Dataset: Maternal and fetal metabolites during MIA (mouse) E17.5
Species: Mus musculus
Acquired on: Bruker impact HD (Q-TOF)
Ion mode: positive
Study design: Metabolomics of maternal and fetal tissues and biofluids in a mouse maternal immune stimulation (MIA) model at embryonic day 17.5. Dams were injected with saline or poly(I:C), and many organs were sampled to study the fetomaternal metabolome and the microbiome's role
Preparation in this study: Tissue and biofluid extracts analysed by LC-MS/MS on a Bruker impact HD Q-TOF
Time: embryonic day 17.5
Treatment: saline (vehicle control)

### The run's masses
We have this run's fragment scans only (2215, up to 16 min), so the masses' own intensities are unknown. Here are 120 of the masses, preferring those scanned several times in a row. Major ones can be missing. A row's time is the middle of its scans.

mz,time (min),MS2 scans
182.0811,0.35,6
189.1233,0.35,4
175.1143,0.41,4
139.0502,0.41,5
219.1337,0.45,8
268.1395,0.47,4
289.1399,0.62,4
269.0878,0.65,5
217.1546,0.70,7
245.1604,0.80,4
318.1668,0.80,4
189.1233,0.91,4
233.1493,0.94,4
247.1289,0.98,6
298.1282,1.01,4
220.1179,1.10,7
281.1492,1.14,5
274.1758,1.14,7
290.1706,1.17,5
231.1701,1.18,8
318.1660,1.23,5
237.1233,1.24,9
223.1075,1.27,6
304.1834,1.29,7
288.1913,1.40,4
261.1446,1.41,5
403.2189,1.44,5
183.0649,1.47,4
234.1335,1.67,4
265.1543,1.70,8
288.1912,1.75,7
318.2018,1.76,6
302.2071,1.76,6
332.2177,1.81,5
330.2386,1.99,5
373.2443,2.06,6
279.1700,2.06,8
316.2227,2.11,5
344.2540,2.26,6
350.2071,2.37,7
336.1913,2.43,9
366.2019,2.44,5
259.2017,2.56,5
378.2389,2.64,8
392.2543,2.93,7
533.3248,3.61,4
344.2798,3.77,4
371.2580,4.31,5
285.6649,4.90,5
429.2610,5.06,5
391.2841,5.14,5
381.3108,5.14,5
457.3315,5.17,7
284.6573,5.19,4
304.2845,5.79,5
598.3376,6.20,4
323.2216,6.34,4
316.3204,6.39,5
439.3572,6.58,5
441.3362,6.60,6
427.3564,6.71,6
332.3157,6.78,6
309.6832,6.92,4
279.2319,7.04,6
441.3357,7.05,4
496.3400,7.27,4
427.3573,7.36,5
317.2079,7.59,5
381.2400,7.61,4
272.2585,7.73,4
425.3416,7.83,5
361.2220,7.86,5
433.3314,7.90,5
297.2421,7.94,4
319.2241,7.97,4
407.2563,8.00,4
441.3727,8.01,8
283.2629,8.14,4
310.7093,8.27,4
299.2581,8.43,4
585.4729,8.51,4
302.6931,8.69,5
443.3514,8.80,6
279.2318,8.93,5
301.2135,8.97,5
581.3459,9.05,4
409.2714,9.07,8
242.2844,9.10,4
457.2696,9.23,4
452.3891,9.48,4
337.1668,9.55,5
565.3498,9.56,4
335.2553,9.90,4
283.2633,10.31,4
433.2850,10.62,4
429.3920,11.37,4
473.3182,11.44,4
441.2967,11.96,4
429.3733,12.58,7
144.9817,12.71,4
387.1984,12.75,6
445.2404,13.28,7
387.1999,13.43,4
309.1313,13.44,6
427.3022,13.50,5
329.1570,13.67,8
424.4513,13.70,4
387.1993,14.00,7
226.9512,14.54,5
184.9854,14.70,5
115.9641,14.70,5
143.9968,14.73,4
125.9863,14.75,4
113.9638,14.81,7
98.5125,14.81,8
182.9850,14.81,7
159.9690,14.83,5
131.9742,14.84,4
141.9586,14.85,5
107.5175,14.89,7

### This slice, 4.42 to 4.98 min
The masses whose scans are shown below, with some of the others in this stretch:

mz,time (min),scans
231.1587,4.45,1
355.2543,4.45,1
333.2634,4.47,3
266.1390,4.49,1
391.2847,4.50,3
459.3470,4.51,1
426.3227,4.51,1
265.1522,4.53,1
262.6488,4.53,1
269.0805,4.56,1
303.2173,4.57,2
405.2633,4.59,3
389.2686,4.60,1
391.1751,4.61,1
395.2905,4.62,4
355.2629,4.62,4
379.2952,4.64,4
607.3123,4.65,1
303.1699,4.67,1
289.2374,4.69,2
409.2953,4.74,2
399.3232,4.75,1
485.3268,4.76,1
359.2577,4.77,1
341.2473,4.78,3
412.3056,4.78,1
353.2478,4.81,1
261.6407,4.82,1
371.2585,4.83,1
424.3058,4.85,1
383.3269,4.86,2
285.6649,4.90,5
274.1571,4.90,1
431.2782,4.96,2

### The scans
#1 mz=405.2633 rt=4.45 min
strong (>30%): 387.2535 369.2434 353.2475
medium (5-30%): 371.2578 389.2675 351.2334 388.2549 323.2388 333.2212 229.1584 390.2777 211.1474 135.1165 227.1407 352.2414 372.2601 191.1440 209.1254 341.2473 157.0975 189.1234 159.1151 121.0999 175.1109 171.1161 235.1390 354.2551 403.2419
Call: Likely formula C24H36O5 ([M+H]+, ion C24H37O5+). Class: Steroids and steroid derivatives.
Peaks:
- 135.1165: C10H15+
- 171.1161: C13H15+
- 175.1109: C12H15O+
- 211.1474: C16H19+
- 229.1584: C16H21O+
- 333.2212: C24H29O+
- 341.2473: C23H33O2+ loss of CH2O2 + H2O
- 369.2434: C24H33O3+ loss of 2 H2O
- 387.2535: C24H35O4+ loss of H2O
Ranked candidates for C24H36O5 [M+H]+:
- 5% 3alpha-Hydroxy-1,7-dioxo-5beta-cholan-24-oic Acid, CC(CCC(=O)O)C1CCC2C3C(=O)CC4CC(O)CC(=O)C4(C)C3CCC12C
- 5% CC(CCC(=O)O)C1CCC2C3C(=O)C(O)C4CC(=O)CCC4(C)C3CCC12C
- 90% other

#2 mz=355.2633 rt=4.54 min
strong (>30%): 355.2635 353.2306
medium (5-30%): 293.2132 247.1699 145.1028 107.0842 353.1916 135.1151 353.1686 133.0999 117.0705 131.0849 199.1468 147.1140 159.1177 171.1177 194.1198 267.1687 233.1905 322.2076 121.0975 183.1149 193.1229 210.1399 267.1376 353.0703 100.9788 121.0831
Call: The ion is C24H35O2+. This scan alone may not settle the call.

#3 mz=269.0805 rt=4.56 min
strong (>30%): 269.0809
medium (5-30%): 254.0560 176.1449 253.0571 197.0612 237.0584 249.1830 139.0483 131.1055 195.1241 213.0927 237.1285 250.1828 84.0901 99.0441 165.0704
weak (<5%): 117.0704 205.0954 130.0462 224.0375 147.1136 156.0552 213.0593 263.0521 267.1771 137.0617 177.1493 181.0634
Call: Likely formula C16H12O4 ([M+H]+, ion C16H13O4+).

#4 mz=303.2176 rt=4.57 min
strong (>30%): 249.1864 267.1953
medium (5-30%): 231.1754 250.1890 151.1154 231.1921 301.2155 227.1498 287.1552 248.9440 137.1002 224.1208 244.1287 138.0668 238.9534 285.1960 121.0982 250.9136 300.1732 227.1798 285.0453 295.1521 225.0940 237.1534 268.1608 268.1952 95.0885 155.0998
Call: Ion formula probably C16H31O5+. This scan alone may not settle the call.

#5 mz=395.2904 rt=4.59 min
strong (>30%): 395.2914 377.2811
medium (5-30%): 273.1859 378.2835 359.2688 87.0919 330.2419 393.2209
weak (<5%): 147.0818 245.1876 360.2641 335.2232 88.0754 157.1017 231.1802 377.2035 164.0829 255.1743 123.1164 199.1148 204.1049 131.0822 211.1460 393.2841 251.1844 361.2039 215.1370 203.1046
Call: Precursor loses H2O to 377.2811, 2 H2O to 359.2688. Candidate ion formulas, none certain: C22H39N2O4+, score 0.94. If right, neutral C22H38N2O4, [M+H]+. If C22H39N2O4+: peaks explained: 377.2811 C22H37N2O3+, 359.2688 C22H35N2O2+, 330.2419 C21H32NO2+, 157.1017 C12H13+, 131.0822 C5H11N2O2+, 123.1164 C9H15+, 88.0754 C4H10NO+, 87.0919 C4H11N2+.

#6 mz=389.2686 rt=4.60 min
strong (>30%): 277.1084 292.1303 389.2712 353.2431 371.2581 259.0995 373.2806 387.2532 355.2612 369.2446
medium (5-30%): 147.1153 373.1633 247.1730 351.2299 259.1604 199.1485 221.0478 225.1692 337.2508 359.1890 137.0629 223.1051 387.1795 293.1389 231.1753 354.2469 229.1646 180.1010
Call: Precursor loses H2O to 371.2581.

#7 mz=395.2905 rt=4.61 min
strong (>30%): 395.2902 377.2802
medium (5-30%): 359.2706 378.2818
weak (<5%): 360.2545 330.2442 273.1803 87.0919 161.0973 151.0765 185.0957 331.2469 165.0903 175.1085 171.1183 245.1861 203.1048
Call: Precursor loses H2O to 377.2802, H2O + NH3 to 360.2545, 2 H2O to 359.2706. Candidate ion formulas, none certain: C22H39N2O4+, score 0.86; C20H44O5P+, score 0.11. If right, neutral C22H38N2O4, [M+H]+. If C22H39N2O4+: peaks explained: 377.2802 C22H37N2O3+, 360.2545 C22H34NO3+, 359.2706 C22H35N2O2+, 273.1803 C13H25N2O4+, 245.1861 C12H25N2O3+, 185.0957 C13H13O+, 175.1085 C7H15N2O3+, 165.0903 C10H13O2+, 87.0919 C4H11N2+.

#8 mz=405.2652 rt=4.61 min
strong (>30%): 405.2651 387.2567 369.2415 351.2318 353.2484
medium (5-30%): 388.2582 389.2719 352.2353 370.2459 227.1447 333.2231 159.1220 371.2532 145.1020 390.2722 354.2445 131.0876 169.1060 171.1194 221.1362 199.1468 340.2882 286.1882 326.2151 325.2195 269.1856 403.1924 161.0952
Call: The ion is C24H37O5+. This scan alone may not settle the call.

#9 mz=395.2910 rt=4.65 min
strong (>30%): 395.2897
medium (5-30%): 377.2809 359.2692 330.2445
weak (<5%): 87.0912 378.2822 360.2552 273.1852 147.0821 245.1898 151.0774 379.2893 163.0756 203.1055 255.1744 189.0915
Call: Ion formula probably C25H40NaO2+. Another ion of the same compound would help confirm this.
Peaks:
- 163.0756: C10H11O2+
- 189.0915: C12H13O2+
- 203.1055: C13H15O2+
- 245.1898: C17H25O+
- 255.1744: C18H23O+
- 273.1852: C18H25O2+
- 377.2809: C25H38NaO+ loss of H2O

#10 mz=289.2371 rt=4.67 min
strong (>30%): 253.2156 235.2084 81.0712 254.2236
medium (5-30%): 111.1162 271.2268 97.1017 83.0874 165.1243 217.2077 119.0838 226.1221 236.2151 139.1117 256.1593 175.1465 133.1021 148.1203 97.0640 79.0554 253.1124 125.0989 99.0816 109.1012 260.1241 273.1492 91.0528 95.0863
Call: The ion is C16H33O4+.
Peaks:
- 95.0863: C7H11+
- 97.0640: C6H9O+
- 97.1017: C7H13+
- 109.1012: C8H13+
- 111.1162: C8H15+
- 139.1117: C9H15O+
- 253.2156: C16H29O2+ loss of 2 H2O
- 271.2268: C16H31O3+ loss of H2O

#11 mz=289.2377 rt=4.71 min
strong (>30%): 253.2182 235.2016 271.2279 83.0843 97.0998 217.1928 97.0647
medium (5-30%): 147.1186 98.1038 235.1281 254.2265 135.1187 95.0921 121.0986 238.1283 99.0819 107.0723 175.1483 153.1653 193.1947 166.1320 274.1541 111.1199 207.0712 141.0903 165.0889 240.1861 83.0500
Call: Ion formula probably C16H33O4+. Much of the strong signal is not assigned to this ion.

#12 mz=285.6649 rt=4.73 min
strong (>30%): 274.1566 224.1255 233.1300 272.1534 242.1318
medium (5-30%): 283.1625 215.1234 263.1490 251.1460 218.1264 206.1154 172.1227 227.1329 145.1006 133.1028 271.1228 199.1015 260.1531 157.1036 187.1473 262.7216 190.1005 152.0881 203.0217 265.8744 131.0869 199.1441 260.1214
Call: Not annotated.

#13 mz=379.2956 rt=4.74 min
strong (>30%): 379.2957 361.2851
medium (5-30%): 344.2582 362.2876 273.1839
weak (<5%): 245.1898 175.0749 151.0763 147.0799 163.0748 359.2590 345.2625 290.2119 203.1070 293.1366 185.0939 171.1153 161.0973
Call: Likely formula C22H38N2O3 ([M+H]+, ion C22H39N2O3+).
Peaks:
- 147.0799: C10H11O+
- 163.0748: C10H11O2+
- 175.0749: C11H11O2+
- 203.1070: C13H15O2+
- 245.1898: C17H25O+
- 290.2119: C18H28NO2+ loss of C4H11NO
- 344.2582: C22H34NO2+ loss of H2O + NH3
- 361.2851: C22H37N2O2+ loss of H2O
- 379.2957: C22H39N2O3+ (precursor)

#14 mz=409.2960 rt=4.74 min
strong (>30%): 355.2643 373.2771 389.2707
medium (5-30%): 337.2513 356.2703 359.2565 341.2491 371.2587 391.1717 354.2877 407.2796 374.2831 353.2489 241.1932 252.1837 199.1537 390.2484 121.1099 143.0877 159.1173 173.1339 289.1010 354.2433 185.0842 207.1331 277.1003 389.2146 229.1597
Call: Ion formula probably C24H41O5+.

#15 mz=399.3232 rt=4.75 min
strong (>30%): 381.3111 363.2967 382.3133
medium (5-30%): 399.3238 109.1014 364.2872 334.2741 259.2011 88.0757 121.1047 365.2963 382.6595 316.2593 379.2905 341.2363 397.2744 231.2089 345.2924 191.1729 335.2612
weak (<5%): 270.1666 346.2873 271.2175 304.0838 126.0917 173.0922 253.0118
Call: Precursor loses H2O + NH3 to 364.2872. Low-mass fragments fit 109.1014 C8H13+, 88.0757 C4H10NO+.

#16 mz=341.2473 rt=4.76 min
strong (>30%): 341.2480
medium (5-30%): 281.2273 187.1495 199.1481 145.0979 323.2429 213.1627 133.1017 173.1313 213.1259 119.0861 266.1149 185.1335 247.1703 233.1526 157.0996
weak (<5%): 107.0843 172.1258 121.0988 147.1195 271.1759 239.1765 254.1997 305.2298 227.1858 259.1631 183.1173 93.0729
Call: The ion is C23H33O2+.

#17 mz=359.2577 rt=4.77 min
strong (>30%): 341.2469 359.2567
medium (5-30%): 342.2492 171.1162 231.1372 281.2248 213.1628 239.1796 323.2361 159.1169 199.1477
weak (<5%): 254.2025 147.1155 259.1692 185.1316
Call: The ion is C23H35O3+. Class: Steroids and steroid derivatives.
Peaks:
- 159.1169: C12H15+
- 171.1162: C13H15+
- 185.1316: C14H17+
- 199.1477: C15H19+
- 213.1628: C16H21+
- 231.1372: C15H19O2+
- 239.1796: C18H23+
- 259.1692: C17H23O2+
- 323.2361: C23H31O+ loss of 2 H2O
- 341.2469: C23H33O2+ loss of H2O
- 359.2567: C23H35O3+ (precursor)

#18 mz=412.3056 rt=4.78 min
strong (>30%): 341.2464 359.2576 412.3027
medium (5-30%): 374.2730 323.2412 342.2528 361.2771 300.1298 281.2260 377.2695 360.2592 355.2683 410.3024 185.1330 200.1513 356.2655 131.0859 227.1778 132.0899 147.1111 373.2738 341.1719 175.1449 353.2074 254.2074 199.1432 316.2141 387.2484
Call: Tentatively Norcholic acid, CC(CC(=O)O)C1CCC2C3C(O)CC4CC(O)CCC4(C)C3CC(O)C12C or a related isomer (C23H38O5, [M+NH4]+). Class: Steroids and steroid derivatives.
Peaks:
- 131.0859: C10H11+
- 185.1330: C14H17+
- 281.2260: C21H29+
- 341.2464: C23H33O2+
- 359.2576: C23H35O3+ loss of 2 H2O + NH3
- 377.2695: C23H37O4+ loss of H2O + NH3
- 412.3027: C23H42NO5+ (precursor)
Ranked candidates for C23H38O5 [M+NH4]+:
- 22% Norcholic acid, CC(CC(=O)O)C1CCC2C3C(O)CC4CC(O)CCC4(C)C3CC(O)C12C
- 7% CC(CCC(=O)O)C1CCC2C3C(O)CC4CC(O)CCC4C3CC(O)C12C
- 7% CC12CCC(O)CC1CC(O)C1C2CC(O)C2(C)C(CCCC(=O)O)CCC12
- 4% Noravicholic acid, CC(CC(=O)O)C1C(O)CC2C3C(O)CC4CC(O)CCC4(C)C3CCC21C
- 4% CC(CCC(=O)O)C1CCC2C1C(O)CC1C2C(O)CC2CC(O)CCC21C
- 56% other

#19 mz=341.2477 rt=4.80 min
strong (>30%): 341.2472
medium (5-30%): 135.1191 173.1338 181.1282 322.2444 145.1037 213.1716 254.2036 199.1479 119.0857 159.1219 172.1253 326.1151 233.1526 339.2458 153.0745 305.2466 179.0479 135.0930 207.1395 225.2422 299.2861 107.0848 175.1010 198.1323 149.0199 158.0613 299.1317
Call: The ion is C23H33O2+. This scan alone may not settle the call.

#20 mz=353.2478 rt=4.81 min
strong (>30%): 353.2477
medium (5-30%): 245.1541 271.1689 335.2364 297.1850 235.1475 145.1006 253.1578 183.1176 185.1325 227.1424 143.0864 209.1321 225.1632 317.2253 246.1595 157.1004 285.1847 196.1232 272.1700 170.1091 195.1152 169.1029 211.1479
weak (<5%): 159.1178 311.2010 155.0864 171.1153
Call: The ion is C24H33O2+. Class: Steroids and steroid derivatives.
Peaks:
- 143.0864: C11H11+
- 145.1006: C11H13+
- 157.1004: C12H13+
- 170.1091: C13H14+•
- 183.1176: C14H15+
- 185.1325: C14H17+
- 209.1321: C16H17+
- 211.1479: C16H19+
- 225.1632: C17H21+
- 227.1424: C16H19O+
- 235.1475: C18H19+
- 245.1541: C16H21O2+
- 253.1578: C18H21O+
- 271.1689: C18H23O2+ loss of C6H10
- 285.1847: C19H25O2+ loss of C5H8
- 297.1850: C20H25O2+ loss of C4H8
- 311.2010: C21H27O2+ loss of C3H6
- 317.2253: C24H29+ loss of 2 H2O
- 335.2364: C24H31O+ loss of H2O
- 353.2477: C24H33O2+ (precursor)

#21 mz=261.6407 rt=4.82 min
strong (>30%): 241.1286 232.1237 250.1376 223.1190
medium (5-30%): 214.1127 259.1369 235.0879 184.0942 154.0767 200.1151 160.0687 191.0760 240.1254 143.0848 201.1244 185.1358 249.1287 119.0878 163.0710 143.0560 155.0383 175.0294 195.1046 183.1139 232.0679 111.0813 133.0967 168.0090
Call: No confident match or formula.

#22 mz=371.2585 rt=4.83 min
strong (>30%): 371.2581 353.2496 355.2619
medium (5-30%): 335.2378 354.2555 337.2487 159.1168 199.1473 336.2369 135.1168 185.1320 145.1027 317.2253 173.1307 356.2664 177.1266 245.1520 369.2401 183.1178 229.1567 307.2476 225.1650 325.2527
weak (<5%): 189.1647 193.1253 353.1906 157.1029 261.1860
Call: The ion is C24H35O3+. This scan alone may not settle the call.

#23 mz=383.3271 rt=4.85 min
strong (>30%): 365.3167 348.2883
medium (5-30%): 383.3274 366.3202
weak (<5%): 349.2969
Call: Likely formula C22H42N2O3 ([M+H]+, ion C22H43N2O3+).
Peaks:
- 348.2883: C22H38NO2+ loss of H2O + NH3
- 365.3167: C22H41N2O2+ loss of H2O
- 383.3274: C22H43N2O3+ (precursor)

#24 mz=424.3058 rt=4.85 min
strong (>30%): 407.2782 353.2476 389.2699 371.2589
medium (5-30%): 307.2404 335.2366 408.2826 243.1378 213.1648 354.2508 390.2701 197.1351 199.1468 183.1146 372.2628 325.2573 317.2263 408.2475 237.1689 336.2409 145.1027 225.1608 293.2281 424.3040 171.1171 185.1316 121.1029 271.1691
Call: Likely 3-alpha-7-beta-12-keto, CC(CCC(=O)O)C1CCC2C3C(O)CC4CC(O)CCC4(C)C3CC(=O)C12C (C24H38O5, [M+NH4]+). Class: Steroids and steroid derivatives.
Peaks:
- 171.1171: C13H15+
- 185.1316: C14H17+
- 237.1689: C11H25O5+
- 335.2366: C24H31O+
- 353.2476: C24H33O2+
- 371.2589: C24H35O3+ loss of 2 H2O + NH3
- 389.2699: C24H37O4+ loss of H2O + NH3
- 407.2782: C24H39O5+ loss of NH3
- 424.3040: C24H42NO5+ (precursor)
Ranked candidates for C24H38O5 [M+NH4]+:
- 78% 3-alpha-7-beta-12-keto, CC(CCC(=O)O)C1CCC2C3C(O)CC4CC(O)CCC4(C)C3CC(=O)C12C
- 22% other

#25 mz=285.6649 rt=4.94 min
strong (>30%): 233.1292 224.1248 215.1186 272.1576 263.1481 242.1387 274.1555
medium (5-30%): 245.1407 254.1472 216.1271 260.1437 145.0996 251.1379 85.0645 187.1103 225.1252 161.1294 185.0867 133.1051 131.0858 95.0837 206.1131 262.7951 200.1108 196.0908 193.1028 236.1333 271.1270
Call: Low-mass fragments fit 85.0645 C5H9O+.

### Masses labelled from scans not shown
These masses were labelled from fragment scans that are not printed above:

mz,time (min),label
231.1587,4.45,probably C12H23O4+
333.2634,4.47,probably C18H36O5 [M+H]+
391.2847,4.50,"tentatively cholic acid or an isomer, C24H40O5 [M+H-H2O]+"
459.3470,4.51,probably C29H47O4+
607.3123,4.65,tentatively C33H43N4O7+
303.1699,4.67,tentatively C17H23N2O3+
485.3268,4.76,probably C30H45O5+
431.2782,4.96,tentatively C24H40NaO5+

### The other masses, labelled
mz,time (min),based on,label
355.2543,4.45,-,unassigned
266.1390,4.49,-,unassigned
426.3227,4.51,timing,probably [M+NH4]+ of the molecule that gives 391.2847 (tentatively cholic acid or an isomer)
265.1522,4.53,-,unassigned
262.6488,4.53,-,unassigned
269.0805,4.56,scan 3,probably C16H12O4 [M+H]+
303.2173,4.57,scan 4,tentatively C16H31O5+
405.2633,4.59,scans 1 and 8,probably C24H36O5 [M+H]+
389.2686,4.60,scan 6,unassigned
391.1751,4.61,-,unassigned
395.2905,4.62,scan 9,tentatively C25H40NaO2+
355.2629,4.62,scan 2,probably C24H35O2+
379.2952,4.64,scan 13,probably C22H38N2O3 [M+H]+
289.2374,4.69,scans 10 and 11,C16H33O4+
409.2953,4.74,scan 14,tentatively C24H41O5+
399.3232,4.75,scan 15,unassigned
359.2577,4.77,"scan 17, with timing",probably [M+H-2H2O]+ of the molecule that gives 412.3056 (tentatively Norcholic acid or an isomer)
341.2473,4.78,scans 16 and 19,probably C23H33O2+
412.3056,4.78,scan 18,"tentatively Norcholic acid or an isomer, C23H38O5 [M+NH4]+"
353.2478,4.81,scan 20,C24H33O2+
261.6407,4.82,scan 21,unassigned
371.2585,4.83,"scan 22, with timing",probably [M+H-2H2O]+ of the molecule that gives 424.3058 (likely 3-alpha-7-beta-12-keto)
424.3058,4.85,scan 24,"likely 3-alpha-7-beta-12-keto, C24H38O5 [M+NH4]+"
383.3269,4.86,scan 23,probably C22H42N2O3 [M+H]+
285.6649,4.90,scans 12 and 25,unassigned
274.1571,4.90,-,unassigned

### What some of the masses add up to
- At 4.50 min, 2 masses probably come from one molecule, tentatively cholic acid or an isomer (C24H40O5): 391.2847 [M+H-H2O]+ and 426.3227 [M+NH4]+.
- At 4.78 min, 2 masses probably come from one molecule, tentatively Norcholic acid or an isomer (C23H38O5): 412.3056 [M+NH4]+ and 359.2577 [M+H-2H2O]+.
- At 4.85 min, 2 masses probably come from one molecule, likely 3-alpha-7-beta-12-keto (C24H38O5): 424.3058 [M+NH4]+ and 371.2585 [M+H-2H2O]+.